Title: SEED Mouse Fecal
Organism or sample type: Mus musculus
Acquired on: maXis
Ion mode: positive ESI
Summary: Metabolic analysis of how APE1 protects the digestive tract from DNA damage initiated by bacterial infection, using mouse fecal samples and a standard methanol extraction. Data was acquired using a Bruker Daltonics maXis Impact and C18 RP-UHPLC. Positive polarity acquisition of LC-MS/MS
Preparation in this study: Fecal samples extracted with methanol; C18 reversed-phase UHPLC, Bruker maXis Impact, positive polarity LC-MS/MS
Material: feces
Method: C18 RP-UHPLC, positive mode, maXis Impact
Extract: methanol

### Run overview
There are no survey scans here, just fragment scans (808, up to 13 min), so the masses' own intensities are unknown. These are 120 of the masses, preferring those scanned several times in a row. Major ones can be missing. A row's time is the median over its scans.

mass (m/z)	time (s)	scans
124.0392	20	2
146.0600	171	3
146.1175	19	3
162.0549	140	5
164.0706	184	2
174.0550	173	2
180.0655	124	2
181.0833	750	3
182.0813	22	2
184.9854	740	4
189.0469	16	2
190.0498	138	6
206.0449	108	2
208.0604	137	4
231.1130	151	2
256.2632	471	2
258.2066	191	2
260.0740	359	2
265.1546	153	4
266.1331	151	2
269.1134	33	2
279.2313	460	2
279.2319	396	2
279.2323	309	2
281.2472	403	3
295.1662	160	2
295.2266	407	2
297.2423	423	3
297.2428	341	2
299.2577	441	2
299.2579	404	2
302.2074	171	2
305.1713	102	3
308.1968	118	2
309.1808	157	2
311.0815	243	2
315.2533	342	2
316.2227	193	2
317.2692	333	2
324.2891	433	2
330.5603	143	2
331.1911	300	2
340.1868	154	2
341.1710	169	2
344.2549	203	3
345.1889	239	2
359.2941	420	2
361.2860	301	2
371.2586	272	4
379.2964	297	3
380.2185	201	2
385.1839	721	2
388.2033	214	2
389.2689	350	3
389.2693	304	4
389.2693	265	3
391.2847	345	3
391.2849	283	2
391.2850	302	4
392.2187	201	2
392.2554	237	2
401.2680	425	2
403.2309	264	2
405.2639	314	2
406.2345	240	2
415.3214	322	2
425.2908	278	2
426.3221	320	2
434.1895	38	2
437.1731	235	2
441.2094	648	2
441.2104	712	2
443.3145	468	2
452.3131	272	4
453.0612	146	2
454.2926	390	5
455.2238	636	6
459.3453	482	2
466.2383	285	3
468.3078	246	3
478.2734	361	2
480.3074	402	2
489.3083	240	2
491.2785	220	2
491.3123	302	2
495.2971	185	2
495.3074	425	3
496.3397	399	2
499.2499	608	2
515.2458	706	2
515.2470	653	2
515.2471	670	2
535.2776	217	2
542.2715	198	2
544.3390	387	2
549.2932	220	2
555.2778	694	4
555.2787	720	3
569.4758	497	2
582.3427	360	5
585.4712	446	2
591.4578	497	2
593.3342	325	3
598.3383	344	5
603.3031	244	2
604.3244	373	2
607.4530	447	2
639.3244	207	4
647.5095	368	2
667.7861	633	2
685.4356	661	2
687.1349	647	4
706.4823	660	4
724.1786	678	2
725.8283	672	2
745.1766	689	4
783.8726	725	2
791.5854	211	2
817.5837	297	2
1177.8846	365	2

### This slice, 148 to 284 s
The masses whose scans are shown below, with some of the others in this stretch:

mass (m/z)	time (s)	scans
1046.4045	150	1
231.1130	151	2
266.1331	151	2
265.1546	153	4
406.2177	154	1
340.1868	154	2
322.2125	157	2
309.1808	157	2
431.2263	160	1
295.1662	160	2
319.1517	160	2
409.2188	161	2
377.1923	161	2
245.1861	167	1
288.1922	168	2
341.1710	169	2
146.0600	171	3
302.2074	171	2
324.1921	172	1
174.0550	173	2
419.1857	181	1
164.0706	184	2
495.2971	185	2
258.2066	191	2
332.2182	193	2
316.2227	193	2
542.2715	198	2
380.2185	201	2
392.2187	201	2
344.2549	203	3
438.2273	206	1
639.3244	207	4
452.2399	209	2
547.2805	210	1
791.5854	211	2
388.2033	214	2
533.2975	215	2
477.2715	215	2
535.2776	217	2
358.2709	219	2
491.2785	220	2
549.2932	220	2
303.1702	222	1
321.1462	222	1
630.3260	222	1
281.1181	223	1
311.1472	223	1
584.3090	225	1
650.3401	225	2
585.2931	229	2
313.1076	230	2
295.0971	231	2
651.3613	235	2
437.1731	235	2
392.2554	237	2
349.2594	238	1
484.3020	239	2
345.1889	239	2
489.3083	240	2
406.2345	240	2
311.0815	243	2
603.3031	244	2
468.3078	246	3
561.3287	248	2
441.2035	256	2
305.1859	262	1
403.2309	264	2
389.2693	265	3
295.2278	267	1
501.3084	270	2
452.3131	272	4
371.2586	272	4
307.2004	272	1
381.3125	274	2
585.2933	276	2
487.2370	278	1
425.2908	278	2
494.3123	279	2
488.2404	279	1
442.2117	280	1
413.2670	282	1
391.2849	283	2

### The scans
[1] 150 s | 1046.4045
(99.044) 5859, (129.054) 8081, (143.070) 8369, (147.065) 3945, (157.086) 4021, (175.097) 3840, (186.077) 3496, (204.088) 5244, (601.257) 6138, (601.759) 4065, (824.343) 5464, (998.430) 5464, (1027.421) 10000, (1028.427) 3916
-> Small ions: 99.044 C5H7O2+. Formula: undetermined. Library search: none.

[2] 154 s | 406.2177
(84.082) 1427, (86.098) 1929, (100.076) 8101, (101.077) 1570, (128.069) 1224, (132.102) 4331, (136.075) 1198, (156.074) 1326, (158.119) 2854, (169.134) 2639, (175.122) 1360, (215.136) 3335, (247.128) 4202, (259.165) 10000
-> Ion C17H32N3O8+, likely [M+H]+ of C17H31N3O8; structure open. This scan alone may not settle the call. Confidence 0.82.
Fragment ions: m/z 100.076 C5H10NO+; m/z 132.102 C6H14NO2+; m/z 136.075 C8H10NO+; m/z 169.134 C9H17N2O+; m/z 247.128 C10H19N2O5+; m/z 259.165 C12H23N2O4+

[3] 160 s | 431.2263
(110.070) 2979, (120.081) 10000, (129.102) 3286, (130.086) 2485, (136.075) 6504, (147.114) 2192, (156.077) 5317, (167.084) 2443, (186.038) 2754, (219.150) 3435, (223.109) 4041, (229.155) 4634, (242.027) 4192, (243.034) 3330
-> Small ions: 129.102 C6H13N2O+, 120.081 C8H10N+, 110.070 C5H8N3+. Formula: undetermined. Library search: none.

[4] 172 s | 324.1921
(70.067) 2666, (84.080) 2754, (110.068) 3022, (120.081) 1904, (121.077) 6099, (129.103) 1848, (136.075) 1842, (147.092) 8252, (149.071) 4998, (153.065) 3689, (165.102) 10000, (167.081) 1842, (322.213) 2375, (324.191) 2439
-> Ion C16H26N3O4+, likely [M+H]+ of C16H25N3O4; structure open. This scan alone may not settle the call. Confidence 0.72.
Fragment ions: m/z 84.080 C5H10N+; m/z 120.081 C8H10N+; m/z 121.077 C7H9N2+; m/z 129.103 C6H13N2O+; m/z 136.075 C8H10NO+; m/z 147.092 C9H11N2+; m/z 149.071 C8H9N2O+; m/z 153.065 C7H9N2O2+; m/z 165.102 C9H13N2O+; m/z 167.081 C8H11N2O2+; m/z 324.191 C16H26N3O4+ precursor

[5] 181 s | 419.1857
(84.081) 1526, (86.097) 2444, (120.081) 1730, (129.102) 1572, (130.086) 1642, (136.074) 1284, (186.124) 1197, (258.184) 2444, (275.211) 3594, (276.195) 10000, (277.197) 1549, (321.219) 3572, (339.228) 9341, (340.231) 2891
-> Precursor loses SO3 to 339.228. Small ions: 120.081 C8H10N+, 86.097 C5H12N+, 84.081 C5H10N+. Formula: undetermined. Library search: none.

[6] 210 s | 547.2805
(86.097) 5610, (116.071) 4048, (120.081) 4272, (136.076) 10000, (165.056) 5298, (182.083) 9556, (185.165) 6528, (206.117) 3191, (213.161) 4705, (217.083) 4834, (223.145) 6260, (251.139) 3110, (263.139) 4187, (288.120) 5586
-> Small ions: 120.081 C8H10N+, 116.071 C5H10NO2+, 86.097 C5H12N+. Formula: undetermined. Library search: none.

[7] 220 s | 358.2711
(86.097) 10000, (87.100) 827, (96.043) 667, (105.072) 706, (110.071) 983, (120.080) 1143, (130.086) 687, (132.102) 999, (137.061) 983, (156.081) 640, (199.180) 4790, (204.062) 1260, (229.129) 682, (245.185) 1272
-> Tentatively Leu-leu-leu, CC(C)CC(N)C(=O)NC(CC(C)C)C(=O)NC(CC(C)C)C(=O)O or a related isomer (C18H35N3O4, [M+H]+). Confidence 0.51.
Chance of each structure for C18H35N3O4 [M+H]+: 0.19 Leu-leu-leu, CC(C)CC(N)C(=O)NC(CC(C)C)C(=O)NC(CC(C)C)C(=O)O; 0.05 Ile-Ile-Ile, CCC(C)C(N)C(=O)NC(C(=O)NC(C(=O)O)C(C)CC)C(C)CC; 0.76 not listed
Fragment ions: m/z 86.097 C5H12N+; m/z 110.071 C5H8N3+; m/z 120.080 C8H10N+; m/z 130.086 C6H12NO2+; m/z 132.102 C6H14NO2+; m/z 156.081 C11H10N+; m/z 199.180 C11H23N2O+; m/z 245.185 C12H25N2O3+

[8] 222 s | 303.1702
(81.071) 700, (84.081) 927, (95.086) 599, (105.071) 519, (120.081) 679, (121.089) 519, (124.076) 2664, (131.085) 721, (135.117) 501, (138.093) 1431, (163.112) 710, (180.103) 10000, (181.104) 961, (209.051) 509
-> Tentative composition C17H23N2O3+. Confidence 0.59.
Fragment ions: m/z 81.071 C6H9+; m/z 84.081 C5H10N+; m/z 95.086 C7H11+; m/z 105.071 C8H9+; m/z 120.081 C8H10N+; m/z 124.076 C7H10NO+; m/z 131.085 C10H11+; m/z 135.117 C10H15+; m/z 163.112 C11H15O+; m/z 180.103 C10H14NO2+

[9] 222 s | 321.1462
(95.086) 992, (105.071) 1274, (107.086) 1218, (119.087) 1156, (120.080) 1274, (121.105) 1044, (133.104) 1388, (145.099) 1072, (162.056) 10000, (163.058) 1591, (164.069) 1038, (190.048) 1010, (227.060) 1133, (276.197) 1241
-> Tentative composition C16H21N2O5+. This scan alone may not settle the call.

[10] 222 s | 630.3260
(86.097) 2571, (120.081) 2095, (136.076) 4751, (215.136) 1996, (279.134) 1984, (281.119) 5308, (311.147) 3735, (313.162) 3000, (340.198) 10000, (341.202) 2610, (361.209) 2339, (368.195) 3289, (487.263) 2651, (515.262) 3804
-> Tentative composition C33H45N5NaO6+. Confidence 0.54.
Fragment ions: m/z 86.097 C5H12N+; m/z 120.081 C8H10N+; m/z 136.076 C8H10NO+; m/z 215.136 C8H20N2NaO3+; m/z 279.134 C14H19N2O4+; m/z 281.119 C18H17O3+; m/z 487.263 C24H38N3NaO6+•; m/z 515.262 C28H36N4NaO4+

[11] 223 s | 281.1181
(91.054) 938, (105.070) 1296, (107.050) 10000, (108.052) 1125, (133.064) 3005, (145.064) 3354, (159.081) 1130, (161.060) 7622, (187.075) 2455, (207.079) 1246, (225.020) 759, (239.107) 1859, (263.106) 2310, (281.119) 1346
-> The ion is C18H17O3+. Confidence 1.00.
Chance of each structure: 0.24 Enterolactone, O=C1OCC(Cc2cccc(O)c2)C1Cc1cccc(O)c1 as [M+H-H2O]+; 0.09 O=CC(=Cc1ccc(O)cc1)CC=Cc1ccc(O)cc1 as [M+H]+; 0.67 not listed
Fragment ions: m/z 91.054 C7H7+; m/z 105.070 C8H9+; m/z 107.050 C7H7O+; m/z 133.064 C9H9O+; m/z 159.081 C11H11O+; m/z 161.060 C10H9O2+; m/z 187.075 C12H11O2+ (loss of C6H6O); m/z 239.107 C16H15O2+ (loss of C2H2O); m/z 263.106 C18H15O2+ (loss of H2O); m/z 281.119 C18H17O3+ precursor

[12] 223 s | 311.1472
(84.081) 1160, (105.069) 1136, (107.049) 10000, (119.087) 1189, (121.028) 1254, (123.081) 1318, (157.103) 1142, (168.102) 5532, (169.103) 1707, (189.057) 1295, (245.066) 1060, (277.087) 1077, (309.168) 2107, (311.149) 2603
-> Small ions: 123.081 C8H11O+, 107.049 C7H7O+, 84.081 C5H10N+. Formula: undetermined. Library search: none.

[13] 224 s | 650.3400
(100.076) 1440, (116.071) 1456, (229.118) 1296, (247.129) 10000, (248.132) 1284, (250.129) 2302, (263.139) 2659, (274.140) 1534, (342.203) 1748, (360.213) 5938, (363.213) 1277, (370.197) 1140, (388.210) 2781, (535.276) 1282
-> Ion C31H48N5O10+, likely [M+H]+ of C31H47N5O10; structure open. Confidence 0.80.
Fragment ions: m/z 100.076 C5H10NO+; m/z 116.071 C5H10NO2+; m/z 229.118 C10H17N2O4+; m/z 247.129 C10H19N2O5+; m/z 263.139 C14H19N2O3+; m/z 274.140 C11H20N3O5+; m/z 342.203 C16H28N3O5+; m/z 360.213 C16H30N3O6+; m/z 370.197 C17H28N3O6+; m/z 535.276 C26H39N4O8+

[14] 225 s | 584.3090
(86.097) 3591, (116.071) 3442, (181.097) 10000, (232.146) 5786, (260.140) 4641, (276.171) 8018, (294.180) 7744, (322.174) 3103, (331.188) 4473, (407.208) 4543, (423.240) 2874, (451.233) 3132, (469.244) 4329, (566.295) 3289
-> Tentative composition C30H42N5O7+. Confidence 0.65.
Fragment ions: m/z 86.097 C5H12N+; m/z 116.071 C5H10NO2+; m/z 181.097 C9H13N2O2+; m/z 260.140 C14H18N3O2+; m/z 276.171 C15H22N3O2+; m/z 294.180 C15H24N3O3+; m/z 331.188 C15H27N2O6+; m/z 451.233 C25H31N4O4+; m/z 469.244 C25H33N4O5+; m/z 566.295 C30H40N5O6+ (loss of H2O)

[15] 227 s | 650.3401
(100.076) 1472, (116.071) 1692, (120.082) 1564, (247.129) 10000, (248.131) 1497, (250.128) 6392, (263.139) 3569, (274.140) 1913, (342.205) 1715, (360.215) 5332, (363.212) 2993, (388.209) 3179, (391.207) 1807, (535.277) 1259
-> Ion C31H48N5O10+, likely [M+H]+ of C31H47N5O10; structure open. Confidence 0.79. Likely class: Carboxylic acids and derivatives.
Fragment ions: m/z 100.076 C5H10NO+; m/z 116.071 C5H10NO2+; m/z 120.082 C8H10N+; m/z 247.129 C10H19N2O5+; m/z 250.128 C10H20NO6+; m/z 263.139 C14H19N2O3+; m/z 274.140 C11H20N3O5+; m/z 391.207 C17H31N2O8+; m/z 535.277 C26H39N4O8+

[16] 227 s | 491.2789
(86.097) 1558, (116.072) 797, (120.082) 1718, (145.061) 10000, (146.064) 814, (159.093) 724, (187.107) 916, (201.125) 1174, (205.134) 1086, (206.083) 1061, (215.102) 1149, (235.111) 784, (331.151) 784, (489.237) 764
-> Small ions: 145.061 C5H9N2O3+, 120.082 C8H10N+, 116.072 C5H10NO2+, 86.097 C5H12N+. Formula: undetermined. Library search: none.

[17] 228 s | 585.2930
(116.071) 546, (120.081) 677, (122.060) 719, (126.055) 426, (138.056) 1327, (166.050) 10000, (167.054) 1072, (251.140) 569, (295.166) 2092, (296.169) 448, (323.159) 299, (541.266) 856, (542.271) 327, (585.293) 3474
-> Small ions: 138.056 C7H8NO2+, 122.060 C7H8NO+, 120.081 C8H10N+, 116.071 C5H10NO2+. Formula: undetermined. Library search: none.

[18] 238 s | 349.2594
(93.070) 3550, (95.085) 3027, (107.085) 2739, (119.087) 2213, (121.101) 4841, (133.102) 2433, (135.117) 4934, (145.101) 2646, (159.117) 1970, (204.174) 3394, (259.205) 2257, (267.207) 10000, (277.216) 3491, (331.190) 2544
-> Ion C18H37O6+, likely [M+H]+ of C18H36O6; structure open. This scan alone may not settle the call. Confidence 0.73.
Fragment ions: m/z 93.070 C7H9+; m/z 95.085 C7H11+; m/z 107.085 C8H11+; m/z 121.101 C9H13+; m/z 133.102 C10H13+; m/z 135.117 C10H15+; m/z 145.101 C11H13+; m/z 159.117 C12H15+; m/z 259.205 C18H27O+; m/z 277.216 C18H29O2+

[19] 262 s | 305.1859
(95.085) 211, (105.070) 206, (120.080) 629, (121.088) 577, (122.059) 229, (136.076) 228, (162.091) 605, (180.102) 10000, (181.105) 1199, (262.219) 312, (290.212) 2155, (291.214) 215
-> Small ions: 120.080 C8H10N+. Candidate ion formulas, none certain: C17H25N2O3+, score 0.30. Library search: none.

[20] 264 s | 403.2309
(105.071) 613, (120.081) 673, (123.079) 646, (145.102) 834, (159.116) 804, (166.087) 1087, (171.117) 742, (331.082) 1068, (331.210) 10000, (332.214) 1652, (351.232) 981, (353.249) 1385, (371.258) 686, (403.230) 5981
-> Ion C18H36NaO8+, likely [M+Na]+ of C18H36O8; structure open. This scan alone may not settle the call. Confidence 0.86.
Chance of each structure for C18H36O8 [M+Na]+: 0.20 CCC(C)COCCOCCOCCOCCOCCOCCC(=O)O; 0.19 CC(O)COC(C)COC(C)COC(C)COC(C)COCCC(=O)O; 0.04 CCCCCOCCOCCOCCOCCOCCOCCC(=O)O; 0.57 not listed
Fragment ions: m/z 105.071 C8H9+; m/z 145.102 C11H13+; m/z 159.116 C12H15+; m/z 171.117 C13H15+; m/z 403.230 C18H36NaO8+ precursor

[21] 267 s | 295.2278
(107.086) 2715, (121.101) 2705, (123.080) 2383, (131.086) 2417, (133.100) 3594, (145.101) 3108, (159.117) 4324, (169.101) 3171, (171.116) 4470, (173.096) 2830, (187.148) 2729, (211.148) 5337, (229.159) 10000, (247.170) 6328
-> Tentative composition C18H31O3+. Confidence 0.54.
Fragment ions: m/z 107.086 C8H11+; m/z 121.101 C9H13+; m/z 123.080 C8H11O+; m/z 131.086 C10H11+; m/z 133.100 C10H13+; m/z 145.101 C11H13+; m/z 159.117 C12H15+; m/z 211.148 C16H19+; m/z 229.159 C16H21O+; m/z 247.170 C16H23O2+

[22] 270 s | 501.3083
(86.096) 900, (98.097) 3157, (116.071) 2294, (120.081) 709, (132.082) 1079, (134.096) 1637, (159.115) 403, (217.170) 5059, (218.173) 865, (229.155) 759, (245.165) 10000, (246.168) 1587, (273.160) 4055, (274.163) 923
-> Small ions: 134.096 C9H12N+, 120.081 C8H10N+, 116.071 C5H10NO2+, 86.096 C5H12N+. Formula: undetermined. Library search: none.

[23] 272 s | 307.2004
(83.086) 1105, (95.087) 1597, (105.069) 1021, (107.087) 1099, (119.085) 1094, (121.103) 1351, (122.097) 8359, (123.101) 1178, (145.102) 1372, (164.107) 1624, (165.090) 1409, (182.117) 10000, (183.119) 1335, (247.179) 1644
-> Tentative composition C17H27N2O3+. Confidence 0.51.
Fragment ions: m/z 83.086 C6H11+; m/z 105.069 C8H9+; m/z 107.087 C8H11+; m/z 119.085 C9H11+; m/z 122.097 C8H12N+; m/z 145.102 C11H13+; m/z 164.107 C10H14NO+; m/z 165.090 C10H13O2+; m/z 182.117 C10H16NO2+

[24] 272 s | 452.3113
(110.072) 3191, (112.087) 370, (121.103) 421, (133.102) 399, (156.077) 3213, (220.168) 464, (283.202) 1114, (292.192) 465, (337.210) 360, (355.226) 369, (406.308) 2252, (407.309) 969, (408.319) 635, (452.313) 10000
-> Ion C24H42N3O5+, likely [M+H]+ of C24H41N3O5; structure open. Confidence 0.81.
Chance of each structure for C24H41N3O5 [M+H]+: 0.12 O=C(O)CCCCCCCCCCCCCCCCC(=O)NC(Cc1cnc[nH]1)C(=O)O (in silico); 0.88 not listed
Fragment ions: m/z 110.072 C5H8N3+; m/z 112.087 C5H10N3+; m/z 156.077 C6H10N3O2+; m/z 283.202 C15H27N2O3+; m/z 292.192 C17H26NO3+; m/z 355.226 C23H31O3+; m/z 406.308 C23H40N3O3+ (loss of CH2O2); m/z 452.313 C24H42N3O5+ precursor

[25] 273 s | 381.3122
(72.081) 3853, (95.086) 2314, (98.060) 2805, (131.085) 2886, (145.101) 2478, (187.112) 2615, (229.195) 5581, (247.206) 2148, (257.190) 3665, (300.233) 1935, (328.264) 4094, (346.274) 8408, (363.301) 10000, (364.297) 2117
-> Tentative composition C22H41N2O3+. Confidence 0.69.
Fragment ions: m/z 72.081 C4H10N+; m/z 95.086 C7H11+; m/z 98.060 C5H8NO+; m/z 131.085 C10H11+; m/z 145.101 C11H13+; m/z 187.112 C13H15O+; m/z 247.206 C17H27O+; m/z 300.233 C20H30NO+; m/z 328.264 C22H34NO+ (loss of 2 H2O + NH3); m/z 346.274 C22H36NO2+ (loss of H2O + NH3); m/z 363.301 C22H39N2O2+ (loss of H2O)

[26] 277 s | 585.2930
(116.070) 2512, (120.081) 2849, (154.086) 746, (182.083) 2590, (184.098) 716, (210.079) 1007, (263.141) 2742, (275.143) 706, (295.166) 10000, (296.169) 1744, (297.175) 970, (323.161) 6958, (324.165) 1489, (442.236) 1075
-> Ion C30H41N4O8+, likely [M+H]+ of C30H40N4O8; structure open. Confidence 0.74.
Fragment ions: m/z 116.070 C5H10NO2+; m/z 120.081 C8H10N+; m/z 154.086 C8H12NO2+; m/z 182.083 C12H10N2+•; m/z 184.098 C9H14NO3+; m/z 210.079 C13H10N2O+•; m/z 263.141 C17H17N3+•; m/z 275.143 C20H19O+; m/z 295.166 C15H23N2O4+; m/z 297.175 C10H25N4O6+; m/z 323.161 C16H23N2O5+

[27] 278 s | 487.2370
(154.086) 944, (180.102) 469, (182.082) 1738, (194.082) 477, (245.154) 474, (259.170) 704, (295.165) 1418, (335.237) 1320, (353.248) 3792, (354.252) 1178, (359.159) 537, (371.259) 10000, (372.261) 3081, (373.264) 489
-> Tentative composition C24H39O8S+. This scan alone may not settle the call.

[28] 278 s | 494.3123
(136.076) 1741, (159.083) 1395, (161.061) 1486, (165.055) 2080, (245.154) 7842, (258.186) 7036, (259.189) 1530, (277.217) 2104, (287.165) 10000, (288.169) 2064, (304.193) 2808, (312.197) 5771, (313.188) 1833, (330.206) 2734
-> Ion C27H44NO7+, likely [M+H]+ of C27H43NO7; structure open. Confidence 0.84.
Fragment ions: m/z 136.076 C8H10NO+; m/z 161.061 C10H9O2+; m/z 165.055 C9H9O3+; m/z 245.154 C16H21O2+; m/z 258.186 C17H24NO+; m/z 277.217 C18H29O2+; m/z 287.165 C18H23O3+; m/z 313.188 C16H27NO5+•; m/z 330.206 C20H28NO3+

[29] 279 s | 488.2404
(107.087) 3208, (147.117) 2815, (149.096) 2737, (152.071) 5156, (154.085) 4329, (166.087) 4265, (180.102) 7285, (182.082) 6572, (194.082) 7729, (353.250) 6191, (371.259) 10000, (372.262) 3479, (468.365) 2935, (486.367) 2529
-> Small ions: 152.071 C8H10NO2+, 147.117 C11H15+. Formula: undetermined. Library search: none.

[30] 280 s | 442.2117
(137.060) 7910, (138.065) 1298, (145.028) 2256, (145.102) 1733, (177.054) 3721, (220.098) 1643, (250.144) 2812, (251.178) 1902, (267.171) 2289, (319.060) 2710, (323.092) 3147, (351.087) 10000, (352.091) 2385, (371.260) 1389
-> Formula: undetermined. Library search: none.

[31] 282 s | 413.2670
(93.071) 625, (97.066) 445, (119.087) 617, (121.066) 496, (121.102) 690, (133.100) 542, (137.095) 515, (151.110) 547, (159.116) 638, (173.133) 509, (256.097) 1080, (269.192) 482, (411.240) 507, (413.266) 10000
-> Tentative composition C24H38NaO4+. Confidence 0.66.
Chance of each structure for C24H38O4 [M+Na]+: 0.35 Apocholic acid, CC(CCC(=O)O)C1CCC2=C3CCC4CC(O)CCC4(C)C3CC(O)C21C; 0.65 not listed
Fragment ions: m/z 93.071 C7H9+; m/z 97.066 C6H9O+; m/z 121.066 C8H9O+; m/z 121.102 C9H13+; m/z 151.110 C8H16NaO+; m/z 159.116 C12H15+; m/z 173.133 C13H17+; m/z 413.266 C24H38NaO4+ precursor

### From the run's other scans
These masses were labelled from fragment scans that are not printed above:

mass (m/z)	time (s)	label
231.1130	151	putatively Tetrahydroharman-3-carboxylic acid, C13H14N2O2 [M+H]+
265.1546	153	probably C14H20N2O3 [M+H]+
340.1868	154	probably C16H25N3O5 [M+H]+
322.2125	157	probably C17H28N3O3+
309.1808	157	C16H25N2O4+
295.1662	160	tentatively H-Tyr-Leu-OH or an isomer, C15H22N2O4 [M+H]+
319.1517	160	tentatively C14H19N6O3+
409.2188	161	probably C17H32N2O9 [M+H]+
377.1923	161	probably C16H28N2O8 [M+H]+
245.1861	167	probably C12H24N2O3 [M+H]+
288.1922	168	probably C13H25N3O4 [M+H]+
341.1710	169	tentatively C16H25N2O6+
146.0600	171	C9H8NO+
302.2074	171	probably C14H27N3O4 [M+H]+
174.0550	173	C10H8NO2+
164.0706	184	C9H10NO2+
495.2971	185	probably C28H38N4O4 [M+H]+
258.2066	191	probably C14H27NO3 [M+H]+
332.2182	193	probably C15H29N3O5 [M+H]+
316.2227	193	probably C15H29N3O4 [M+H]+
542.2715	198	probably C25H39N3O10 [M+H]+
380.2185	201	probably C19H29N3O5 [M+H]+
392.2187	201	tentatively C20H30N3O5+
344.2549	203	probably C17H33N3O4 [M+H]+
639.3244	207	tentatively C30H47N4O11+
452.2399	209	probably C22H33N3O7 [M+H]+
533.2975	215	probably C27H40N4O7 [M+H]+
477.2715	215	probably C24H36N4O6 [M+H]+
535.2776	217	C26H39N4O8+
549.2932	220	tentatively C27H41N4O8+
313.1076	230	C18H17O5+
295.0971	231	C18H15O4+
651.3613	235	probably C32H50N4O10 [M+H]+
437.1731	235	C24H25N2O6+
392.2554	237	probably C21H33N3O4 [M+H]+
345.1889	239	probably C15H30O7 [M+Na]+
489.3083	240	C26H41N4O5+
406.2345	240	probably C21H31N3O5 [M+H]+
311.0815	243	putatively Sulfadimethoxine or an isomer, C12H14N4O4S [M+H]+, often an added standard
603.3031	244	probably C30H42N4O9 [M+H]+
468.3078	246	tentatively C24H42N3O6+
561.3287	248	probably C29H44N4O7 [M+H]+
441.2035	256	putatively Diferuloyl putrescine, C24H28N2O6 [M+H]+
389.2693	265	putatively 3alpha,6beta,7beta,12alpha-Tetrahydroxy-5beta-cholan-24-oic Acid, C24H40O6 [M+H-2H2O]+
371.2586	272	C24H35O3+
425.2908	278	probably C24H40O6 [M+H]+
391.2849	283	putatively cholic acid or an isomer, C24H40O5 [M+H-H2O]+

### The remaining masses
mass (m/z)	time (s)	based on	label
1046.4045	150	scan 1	unassigned
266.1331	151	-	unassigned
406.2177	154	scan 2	probably C17H31N3O8 [M+H]+
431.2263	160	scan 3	unassigned
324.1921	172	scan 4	probably C16H25N3O4 [M+H]+
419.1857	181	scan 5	unassigned
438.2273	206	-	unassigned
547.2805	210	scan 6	unassigned
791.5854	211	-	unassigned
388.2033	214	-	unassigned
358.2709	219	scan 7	tentatively Leu-leu-leu or an isomer, C18H35N3O4 [M+H]+
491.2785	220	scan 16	unassigned
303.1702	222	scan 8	tentatively C17H23N2O3+
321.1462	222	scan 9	tentatively C16H21N2O5+
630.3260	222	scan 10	tentatively C33H45N5NaO6+
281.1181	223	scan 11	C18H17O3+
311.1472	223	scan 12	unassigned
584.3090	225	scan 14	tentatively C30H42N5O7+
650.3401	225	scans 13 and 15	probably C31H47N5O10 [M+H]+
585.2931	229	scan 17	unassigned
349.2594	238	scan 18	probably C18H36O6 [M+H]+
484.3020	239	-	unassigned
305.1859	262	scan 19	unassigned
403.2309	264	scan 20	probably C18H36O8 [M+Na]+
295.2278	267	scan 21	tentatively C18H31O3+
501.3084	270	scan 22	unassigned
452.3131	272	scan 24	probably C24H41N3O5 [M+H]+
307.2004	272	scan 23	tentatively C17H27N2O3+
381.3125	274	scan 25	tentatively C22H41N2O3+
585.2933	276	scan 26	probably C30H40N4O8 [M+H]+
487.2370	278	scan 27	tentatively C24H39O8S+
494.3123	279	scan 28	probably C27H43NO7 [M+H]+
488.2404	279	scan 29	unassigned
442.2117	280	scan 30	unassigned
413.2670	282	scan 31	tentatively C24H38NaO4+